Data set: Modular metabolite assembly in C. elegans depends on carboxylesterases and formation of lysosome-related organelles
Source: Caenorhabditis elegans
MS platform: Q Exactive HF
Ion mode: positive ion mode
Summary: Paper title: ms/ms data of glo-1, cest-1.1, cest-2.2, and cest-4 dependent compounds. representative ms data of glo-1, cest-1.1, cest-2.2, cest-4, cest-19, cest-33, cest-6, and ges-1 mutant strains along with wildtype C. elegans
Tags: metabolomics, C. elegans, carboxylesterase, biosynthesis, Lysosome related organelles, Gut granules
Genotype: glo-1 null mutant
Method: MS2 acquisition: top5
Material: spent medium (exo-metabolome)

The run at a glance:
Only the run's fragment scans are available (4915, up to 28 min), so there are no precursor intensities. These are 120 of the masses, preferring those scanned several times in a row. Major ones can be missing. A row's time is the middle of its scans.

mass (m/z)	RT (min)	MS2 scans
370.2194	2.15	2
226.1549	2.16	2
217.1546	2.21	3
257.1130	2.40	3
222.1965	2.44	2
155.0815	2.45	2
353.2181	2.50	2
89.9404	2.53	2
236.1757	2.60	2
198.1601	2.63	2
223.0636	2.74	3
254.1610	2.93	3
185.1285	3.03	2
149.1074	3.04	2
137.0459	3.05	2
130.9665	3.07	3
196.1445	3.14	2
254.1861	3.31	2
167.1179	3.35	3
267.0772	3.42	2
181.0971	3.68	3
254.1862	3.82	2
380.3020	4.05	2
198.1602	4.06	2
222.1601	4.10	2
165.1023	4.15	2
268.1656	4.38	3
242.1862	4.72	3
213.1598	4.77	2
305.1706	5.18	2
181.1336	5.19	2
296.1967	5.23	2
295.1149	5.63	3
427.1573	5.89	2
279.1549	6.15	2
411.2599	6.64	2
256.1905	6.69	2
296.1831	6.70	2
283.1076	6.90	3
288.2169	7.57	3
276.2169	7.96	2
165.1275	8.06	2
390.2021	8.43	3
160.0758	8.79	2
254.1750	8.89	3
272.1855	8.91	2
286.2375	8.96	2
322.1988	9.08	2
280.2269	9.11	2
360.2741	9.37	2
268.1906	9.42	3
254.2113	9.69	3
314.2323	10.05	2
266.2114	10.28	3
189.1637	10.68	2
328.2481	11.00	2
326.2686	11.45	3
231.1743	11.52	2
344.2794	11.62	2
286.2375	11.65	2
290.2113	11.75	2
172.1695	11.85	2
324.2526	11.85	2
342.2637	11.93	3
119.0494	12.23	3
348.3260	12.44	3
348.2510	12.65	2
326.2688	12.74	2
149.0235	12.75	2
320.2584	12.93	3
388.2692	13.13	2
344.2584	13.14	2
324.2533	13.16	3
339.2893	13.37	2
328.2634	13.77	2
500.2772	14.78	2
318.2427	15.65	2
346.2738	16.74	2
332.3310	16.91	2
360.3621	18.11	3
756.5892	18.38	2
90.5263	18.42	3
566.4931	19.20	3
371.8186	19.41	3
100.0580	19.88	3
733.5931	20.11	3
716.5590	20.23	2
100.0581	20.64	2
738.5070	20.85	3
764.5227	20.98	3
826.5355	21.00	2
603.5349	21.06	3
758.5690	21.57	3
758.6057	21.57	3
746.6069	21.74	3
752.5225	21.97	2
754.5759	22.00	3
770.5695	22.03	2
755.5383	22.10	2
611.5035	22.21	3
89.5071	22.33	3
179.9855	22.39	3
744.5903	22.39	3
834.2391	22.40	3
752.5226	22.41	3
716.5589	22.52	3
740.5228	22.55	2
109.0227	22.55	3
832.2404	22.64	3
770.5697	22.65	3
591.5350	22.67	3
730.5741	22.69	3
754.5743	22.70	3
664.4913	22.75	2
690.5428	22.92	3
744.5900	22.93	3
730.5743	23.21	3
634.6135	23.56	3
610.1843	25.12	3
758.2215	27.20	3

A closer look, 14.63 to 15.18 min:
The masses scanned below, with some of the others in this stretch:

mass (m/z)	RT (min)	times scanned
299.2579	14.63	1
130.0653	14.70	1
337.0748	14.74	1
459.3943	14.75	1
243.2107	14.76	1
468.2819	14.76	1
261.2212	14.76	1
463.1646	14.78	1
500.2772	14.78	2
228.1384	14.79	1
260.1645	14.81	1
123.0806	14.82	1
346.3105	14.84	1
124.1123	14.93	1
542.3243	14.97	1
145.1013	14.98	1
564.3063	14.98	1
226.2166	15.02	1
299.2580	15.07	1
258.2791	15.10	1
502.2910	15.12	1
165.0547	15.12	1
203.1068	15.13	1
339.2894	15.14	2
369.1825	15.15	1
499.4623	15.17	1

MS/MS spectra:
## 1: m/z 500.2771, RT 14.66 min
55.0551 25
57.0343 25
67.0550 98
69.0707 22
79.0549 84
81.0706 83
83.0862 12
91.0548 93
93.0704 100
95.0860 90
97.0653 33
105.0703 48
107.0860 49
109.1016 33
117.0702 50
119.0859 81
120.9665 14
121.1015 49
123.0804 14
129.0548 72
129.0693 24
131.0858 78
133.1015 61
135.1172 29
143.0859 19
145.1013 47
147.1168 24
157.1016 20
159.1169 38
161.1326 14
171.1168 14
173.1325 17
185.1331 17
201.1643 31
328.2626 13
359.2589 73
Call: lysophosphatidylethanolamine; LPE 20:5; C25H42NO7P; [M+H]+.
Assigned peaks: 359.2589 = C23H35O3+; 201.1643 = C15H21+; 185.1331 = C14H17+; 173.1325 = C13H17+; 171.1168 = C13H15+; 161.1326 = C12H17+; 159.1169 = C12H15+; 157.1016 = C12H13+; 147.1168 = C11H15+; 145.1013 = C11H13+; 143.0859 = C11H11+; 135.1172 = C10H15+; 133.1015 = C10H13+; 131.0858 = C10H11+; 129.0548 = C6H9O3+; 123.0804 = C8H11O+; 121.1015 = C9H13+; 119.0859 = C9H11+; 117.0702 = C9H9+; 109.1016 = C8H13+; 107.0860 = C8H11+; 105.0703 = C8H9+; 97.0653 = C6H9O+; 95.0860 = C7H11+; 93.0704 = C7H9+; 91.0548 = C7H7+; 83.0862 = C6H11+; 81.0706 = C6H9+; 79.0549 = C6H7+; 69.0707 = C5H9+; 67.0550 = C5H7+; 57.0343 = C3H5O+; 55.0551 = C4H7+

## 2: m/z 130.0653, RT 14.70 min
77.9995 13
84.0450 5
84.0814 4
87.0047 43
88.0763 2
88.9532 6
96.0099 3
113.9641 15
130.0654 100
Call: Unassigned.

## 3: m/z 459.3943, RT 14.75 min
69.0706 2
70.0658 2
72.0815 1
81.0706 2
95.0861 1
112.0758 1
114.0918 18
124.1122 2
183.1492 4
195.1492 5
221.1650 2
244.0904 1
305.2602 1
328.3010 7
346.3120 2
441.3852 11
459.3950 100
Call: Ion formula probably C29H51N2O2+. (p = 0.90).
Chance of each structure for C29H50N2O2 [M+H]+: Pachystermine B, CC(C)C1CN(C2CCC3(C)C(CCC4C3CCC3(C)C4CCC3C(C)N(C)C)C2O)C1=O 0.17; not listed 0.83
Assigned peaks: 459.3950 = precursor; 441.3852 = C29H49N2O+ (H2O lost); 346.3120 = C23H40NO+; 328.3010 = C23H38N+; 305.2602 = C19H33N2O+; 221.1650 = C13H21N2O+; 195.1492 = C11H19N2O+; 183.1492 = C10H19N2O+; 124.1122 = C8H14N+; 114.0918 = C6H12NO+; 112.0758 = C6H10NO+; 95.0861 = C7H11+; 81.0706 = C6H9+; 72.0815 = C4H10N+; 70.0658 = C4H8N+; 69.0706 = C5H9+

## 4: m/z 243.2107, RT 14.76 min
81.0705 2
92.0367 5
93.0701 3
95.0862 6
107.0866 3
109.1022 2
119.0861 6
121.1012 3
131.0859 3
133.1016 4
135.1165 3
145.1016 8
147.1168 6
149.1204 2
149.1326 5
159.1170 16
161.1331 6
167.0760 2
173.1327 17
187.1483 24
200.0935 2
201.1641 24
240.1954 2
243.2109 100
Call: The ion is C18H27+. (p = 1.00).
Chance of each structure: CC(=CCO)C1=CC2=C(CCCC1)CCCC2(C)C as [M+H-H2O]+ 0.06; CC1=CCC2(O)C(C)(C)C3CC1C2(C)CC3=C(C)C as [M+H-H2O]+ 0.04; C=C1C=C2CCC3CCCC2(C3C)C2C1C2(C)C as [M+H]+ 0.03; not listed 0.87
Assigned peaks: 243.2109 = precursor; 201.1641 = C15H21+ (C3H6 lost); 187.1483 = C14H19+ (C4H8 lost); 173.1327 = C13H17+ (C5H10 lost); 161.1331 = C12H17+ (C6H10 lost); 159.1170 = C12H15+ (C6H12 lost); 149.1326 = C11H17+ (C7H10 lost); 147.1168 = C11H15+ (C7H12 lost); 145.1016 = C11H13+ (C7H14 lost); 135.1165 = C10H15+; 133.1016 = C10H13+; 131.0859 = C10H11+; 121.1012 = C9H13+; 119.0861 = C9H11+; 109.1022 = C8H13+; 107.0866 = C8H11+; 95.0862 = C7H11+; 93.0701 = C7H9+; 81.0705 = C6H9+

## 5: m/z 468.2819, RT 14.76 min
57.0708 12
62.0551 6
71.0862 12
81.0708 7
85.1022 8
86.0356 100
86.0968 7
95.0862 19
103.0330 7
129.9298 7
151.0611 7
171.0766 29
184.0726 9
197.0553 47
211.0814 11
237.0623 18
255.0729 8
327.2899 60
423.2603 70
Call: Low-mass fragments fit 151.0611 C5H11O5+, 95.0862 C7H11+, 86.0968 C5H12N+, 71.0862 C5H11+.

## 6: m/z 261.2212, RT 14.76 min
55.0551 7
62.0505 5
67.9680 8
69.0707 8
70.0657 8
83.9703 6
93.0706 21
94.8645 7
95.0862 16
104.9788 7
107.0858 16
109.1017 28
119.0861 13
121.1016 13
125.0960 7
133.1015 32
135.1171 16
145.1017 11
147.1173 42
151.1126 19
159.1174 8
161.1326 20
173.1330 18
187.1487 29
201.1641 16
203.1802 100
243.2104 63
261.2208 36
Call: The ion is C18H29O+. (p = 1.00).
Assigned peaks: 261.2208 = precursor; 203.1802 = C15H23+ (C3H6O lost); 201.1641 = C15H21+ (C3H8O lost); 187.1487 = C14H19+ (C4H10O lost); 173.1330 = C13H17+ (C5H12O lost); 161.1326 = C12H17+; 159.1174 = C12H15+; 151.1126 = C10H15O+; 147.1173 = C11H15+; 145.1017 = C11H13+; 135.1171 = C10H15+; 133.1015 = C10H13+; 125.0960 = C8H13O+; 121.1016 = C9H13+; 119.0861 = C9H11+; 109.1017 = C8H13+; 107.0858 = C8H11+; 95.0862 = C7H11+; 93.0706 = C7H9+; 69.0707 = C5H9+; 55.0551 = C4H7+

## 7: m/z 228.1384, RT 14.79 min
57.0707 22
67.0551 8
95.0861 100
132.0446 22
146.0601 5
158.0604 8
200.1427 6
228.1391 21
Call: The ion is C15H18NO+. (p = 0.99).
Assigned peaks: 228.1391 = precursor; 158.0604 = C10H8NO+ (C5H10 lost); 146.0601 = C9H8NO+ (C6H10 lost); 132.0446 = C8H6NO+ (C7H12 lost); 95.0861 = C7H11+; 67.0551 = C5H7+; 57.0707 = C4H9+

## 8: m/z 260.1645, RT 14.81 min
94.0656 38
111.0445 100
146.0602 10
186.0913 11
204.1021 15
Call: Ion C16H22NO2+, likely [M+H]+ of C16H21NO2; structure open. (p = 0.88). Class: Benzene and substituted derivatives.
Assigned peaks: 204.1021 = C12H14NO2+ (C4H8 lost); 186.0913 = C12H12NO+ (C4H10O lost); 146.0602 = C9H8NO+; 111.0445 = C6H7O2+; 94.0656 = C6H8N+

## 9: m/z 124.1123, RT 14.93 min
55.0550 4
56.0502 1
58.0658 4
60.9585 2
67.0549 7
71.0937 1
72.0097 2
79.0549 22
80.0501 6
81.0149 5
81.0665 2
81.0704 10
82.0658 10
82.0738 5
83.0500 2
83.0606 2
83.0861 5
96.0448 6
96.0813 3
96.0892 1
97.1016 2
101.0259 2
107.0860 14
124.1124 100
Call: The ion is C8H14N+. (p = 0.95).
Assigned peaks: 124.1124 = precursor; 107.0860 = C8H11+ (NH3 lost); 97.1016 = C7H13+ (HCN lost); 96.0813 = C6H10N+ (C2H4 lost); 83.0861 = C6H11+ (C2H3N lost); 82.0658 = C5H8N+ (C3H6 lost); 81.0704 = C6H9+ (C2H5N lost); 80.0501 = C5H6N+ (C3H8 lost); 79.0549 = C6H7+ (C2H7N lost); 67.0549 = C5H7+ (C3H7N lost); 58.0658 = C3H8N+ (C5H6 lost); 56.0502 = C3H6N+ (C5H8 lost); 55.0550 = C4H7+ (C4H7N lost)

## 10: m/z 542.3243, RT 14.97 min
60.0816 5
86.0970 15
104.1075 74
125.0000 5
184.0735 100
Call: LPC 20:5, C28H48NO7P, [M+H]+; lysophosphatidylcholine by its class-specific fragments. Double-bond position and branching are not determined.
Assigned peaks: 184.0735 = C5H15NO4P+; 125.0000 = C2H6O4P+; 104.1075 = C5H14NO+; 86.0970 = C5H12N+; 60.0816 = C3H10N+

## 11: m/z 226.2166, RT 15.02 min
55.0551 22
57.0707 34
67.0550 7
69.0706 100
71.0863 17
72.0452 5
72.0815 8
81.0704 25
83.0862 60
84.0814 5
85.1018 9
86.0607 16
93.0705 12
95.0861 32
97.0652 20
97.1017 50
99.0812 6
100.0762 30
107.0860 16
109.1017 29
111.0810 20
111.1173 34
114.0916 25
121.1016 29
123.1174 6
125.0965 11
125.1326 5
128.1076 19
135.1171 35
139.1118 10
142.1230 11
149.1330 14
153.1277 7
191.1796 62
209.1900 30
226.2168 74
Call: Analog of FA 18:1 amide; mass difference -56.0626, -C4H8. (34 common, 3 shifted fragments) That gives C14H27NO ([M+H]+). Reads as C4H8 fewer (shorter chain).
Assigned peaks: 226.2168 = precursor; 209.1900 = C14H25O+ (NH3 lost); 191.1796 = C14H23+ (H2O + NH3 lost); 153.1277 = C10H17O+ (C4H11N lost); 149.1330 = C11H17+; 142.1230 = C8H16NO+ (C6H12 lost); 139.1118 = C9H15O+ (C5H13N lost); 128.1076 = C7H14NO+ (C7H14 lost); 125.1326 = C9H17+; 125.0965 = C8H13O+; 123.1174 = C9H15+; 121.1016 = C9H13+; 114.0916 = C6H12NO+; 111.1173 = C8H15+; 111.0810 = C7H11O+; 109.1017 = C8H13+; 107.0860 = C8H11+; 100.0762 = C5H10NO+; 97.1017 = C7H13+; 97.0652 = C6H9O+; 95.0861 = C7H11+; 93.0705 = C7H9+; 86.0607 = C4H8NO+; 85.1018 = C6H13+; 83.0862 = C6H11+; 81.0704 = C6H9+; 72.0815 = C4H10N+; 72.0452 = C3H6NO+; 71.0863 = C5H11+; 69.0706 = C5H9+; 67.0550 = C5H7+; 57.0707 = C4H9+; 55.0551 = C4H7+

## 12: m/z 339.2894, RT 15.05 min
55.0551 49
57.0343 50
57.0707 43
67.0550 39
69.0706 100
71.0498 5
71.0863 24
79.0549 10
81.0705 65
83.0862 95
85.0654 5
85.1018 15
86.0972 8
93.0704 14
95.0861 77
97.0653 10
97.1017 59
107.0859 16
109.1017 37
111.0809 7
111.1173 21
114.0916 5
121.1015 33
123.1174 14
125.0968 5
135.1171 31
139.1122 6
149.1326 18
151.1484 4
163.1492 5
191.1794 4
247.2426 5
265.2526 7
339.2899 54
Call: The ion is C21H39O3+. (p = 1.00). Class: Glycerolipids.
Assigned peaks: 339.2899 = precursor; 247.2426 = C18H31+ (C3H8O3 lost); 191.1794 = C14H23+; 163.1492 = C12H19+; 151.1484 = C11H19+; 149.1326 = C11H17+; 139.1122 = C9H15O+; 135.1171 = C10H15+; 125.0968 = C8H13O+; 123.1174 = C9H15+; 121.1015 = C9H13+; 111.1173 = C8H15+; 111.0809 = C7H11O+; 109.1017 = C8H13+; 107.0859 = C8H11+; 97.1017 = C7H13+; 97.0653 = C6H9O+; 95.0861 = C7H11+; 93.0704 = C7H9+; 85.1018 = C6H13+; 85.0654 = C5H9O+; 83.0862 = C6H11+; 81.0705 = C6H9+; 79.0549 = C6H7+; 71.0863 = C5H11+; 71.0498 = C4H7O+; 69.0706 = C5H9+; 67.0550 = C5H7+; 57.0707 = C4H9+; 57.0343 = C3H5O+; 55.0551 = C4H7+

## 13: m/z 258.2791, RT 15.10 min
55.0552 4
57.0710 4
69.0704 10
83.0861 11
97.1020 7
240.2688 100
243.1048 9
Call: Ion C16H36NO+, likely [M+H]+ of C16H35NO; structure open. (p = 0.97).
Chance of each structure for C16H35NO [M+H]+: 1-aminohexadecan-2-ol, CCCCCCCCCCCCCCC(O)CN 0.22; CCCCCCCCCCCCC(O)CCCN (in silico) 0.03; not listed 0.75
Assigned peaks: 240.2688 = C16H34N+ (H2O lost); 97.1020 = C7H13+; 83.0861 = C6H11+; 69.0704 = C5H9+; 57.0710 = C4H9+; 55.0552 = C4H7+

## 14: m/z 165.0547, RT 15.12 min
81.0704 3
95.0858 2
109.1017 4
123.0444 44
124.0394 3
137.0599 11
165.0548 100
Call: The ion is C9H9O3+. (p = 1.00).
Assigned peaks: 165.0548 = precursor; 137.0599 = C8H9O2+ (CO lost); 123.0444 = C7H7O2+ (C2H2O lost); 81.0704 = C6H9+ (C3O3 lost)

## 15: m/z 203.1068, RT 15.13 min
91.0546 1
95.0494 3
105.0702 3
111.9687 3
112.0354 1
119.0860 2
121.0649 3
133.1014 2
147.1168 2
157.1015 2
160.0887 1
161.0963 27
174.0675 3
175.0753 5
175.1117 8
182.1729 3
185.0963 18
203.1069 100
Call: The ion is C13H15O2+. (p = 0.97).
Assigned peaks: 203.1069 = precursor; 185.0963 = C13H13O+ (H2O lost); 175.1117 = C12H15O+ (CO lost); 175.0753 = C11H11O2+ (C2H4 lost); 174.0675 = C11H10O2+•; 161.0963 = C11H13O+ (C2H2O lost); 157.1015 = C12H13+ (CH2O2 lost); 147.1168 = C11H15+ (C2O2 lost); 133.1014 = C10H13+ (C3H2O2 lost); 121.0649 = C8H9O+ (C5H6O lost); 119.0860 = C9H11+ (C4H4O2 lost); 105.0702 = C8H9+ (C5H6O2 lost); 95.0494 = C6H7O+; 91.0546 = C7H7+

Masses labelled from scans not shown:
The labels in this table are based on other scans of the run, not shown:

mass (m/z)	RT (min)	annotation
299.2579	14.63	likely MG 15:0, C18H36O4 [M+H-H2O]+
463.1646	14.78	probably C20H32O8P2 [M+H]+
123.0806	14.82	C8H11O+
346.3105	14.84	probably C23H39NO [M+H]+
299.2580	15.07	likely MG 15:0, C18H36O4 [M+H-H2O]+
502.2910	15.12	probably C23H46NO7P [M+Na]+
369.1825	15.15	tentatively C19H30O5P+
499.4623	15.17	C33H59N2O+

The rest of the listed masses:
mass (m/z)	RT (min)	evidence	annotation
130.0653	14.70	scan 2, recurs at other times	unknown (perhaps background, or a peak's tail)
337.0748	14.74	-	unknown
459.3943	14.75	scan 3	tentatively C29H51N2O2+
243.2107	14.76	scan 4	C18H27+
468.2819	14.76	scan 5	unknown
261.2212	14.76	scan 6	C18H29O+
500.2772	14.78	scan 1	LPE 20:5, C25H42NO7P [M+H]+
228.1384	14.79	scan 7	C15H18NO+
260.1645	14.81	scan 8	probably C16H21NO2 [M+H]+
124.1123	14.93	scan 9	C8H14N+
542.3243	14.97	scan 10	LPC 20:5, C28H48NO7P [M+H]+
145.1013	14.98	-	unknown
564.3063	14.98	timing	probably [M+Na]+ of the molecule that gives 542.3243 (LPC 20:5)
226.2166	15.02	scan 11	probably C14H27NO [M+H]+
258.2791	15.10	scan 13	probably C16H35NO [M+H]+
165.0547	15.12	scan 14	C9H9O3+
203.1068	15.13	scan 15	C13H15O2+
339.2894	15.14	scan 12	C21H39O3+

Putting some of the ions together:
- At 14.97 min, 2 masses probably come from one molecule, LPC 20:5 (C28H48NO7P): 542.3243 [M+H]+ and 564.3063 [M+Na]+.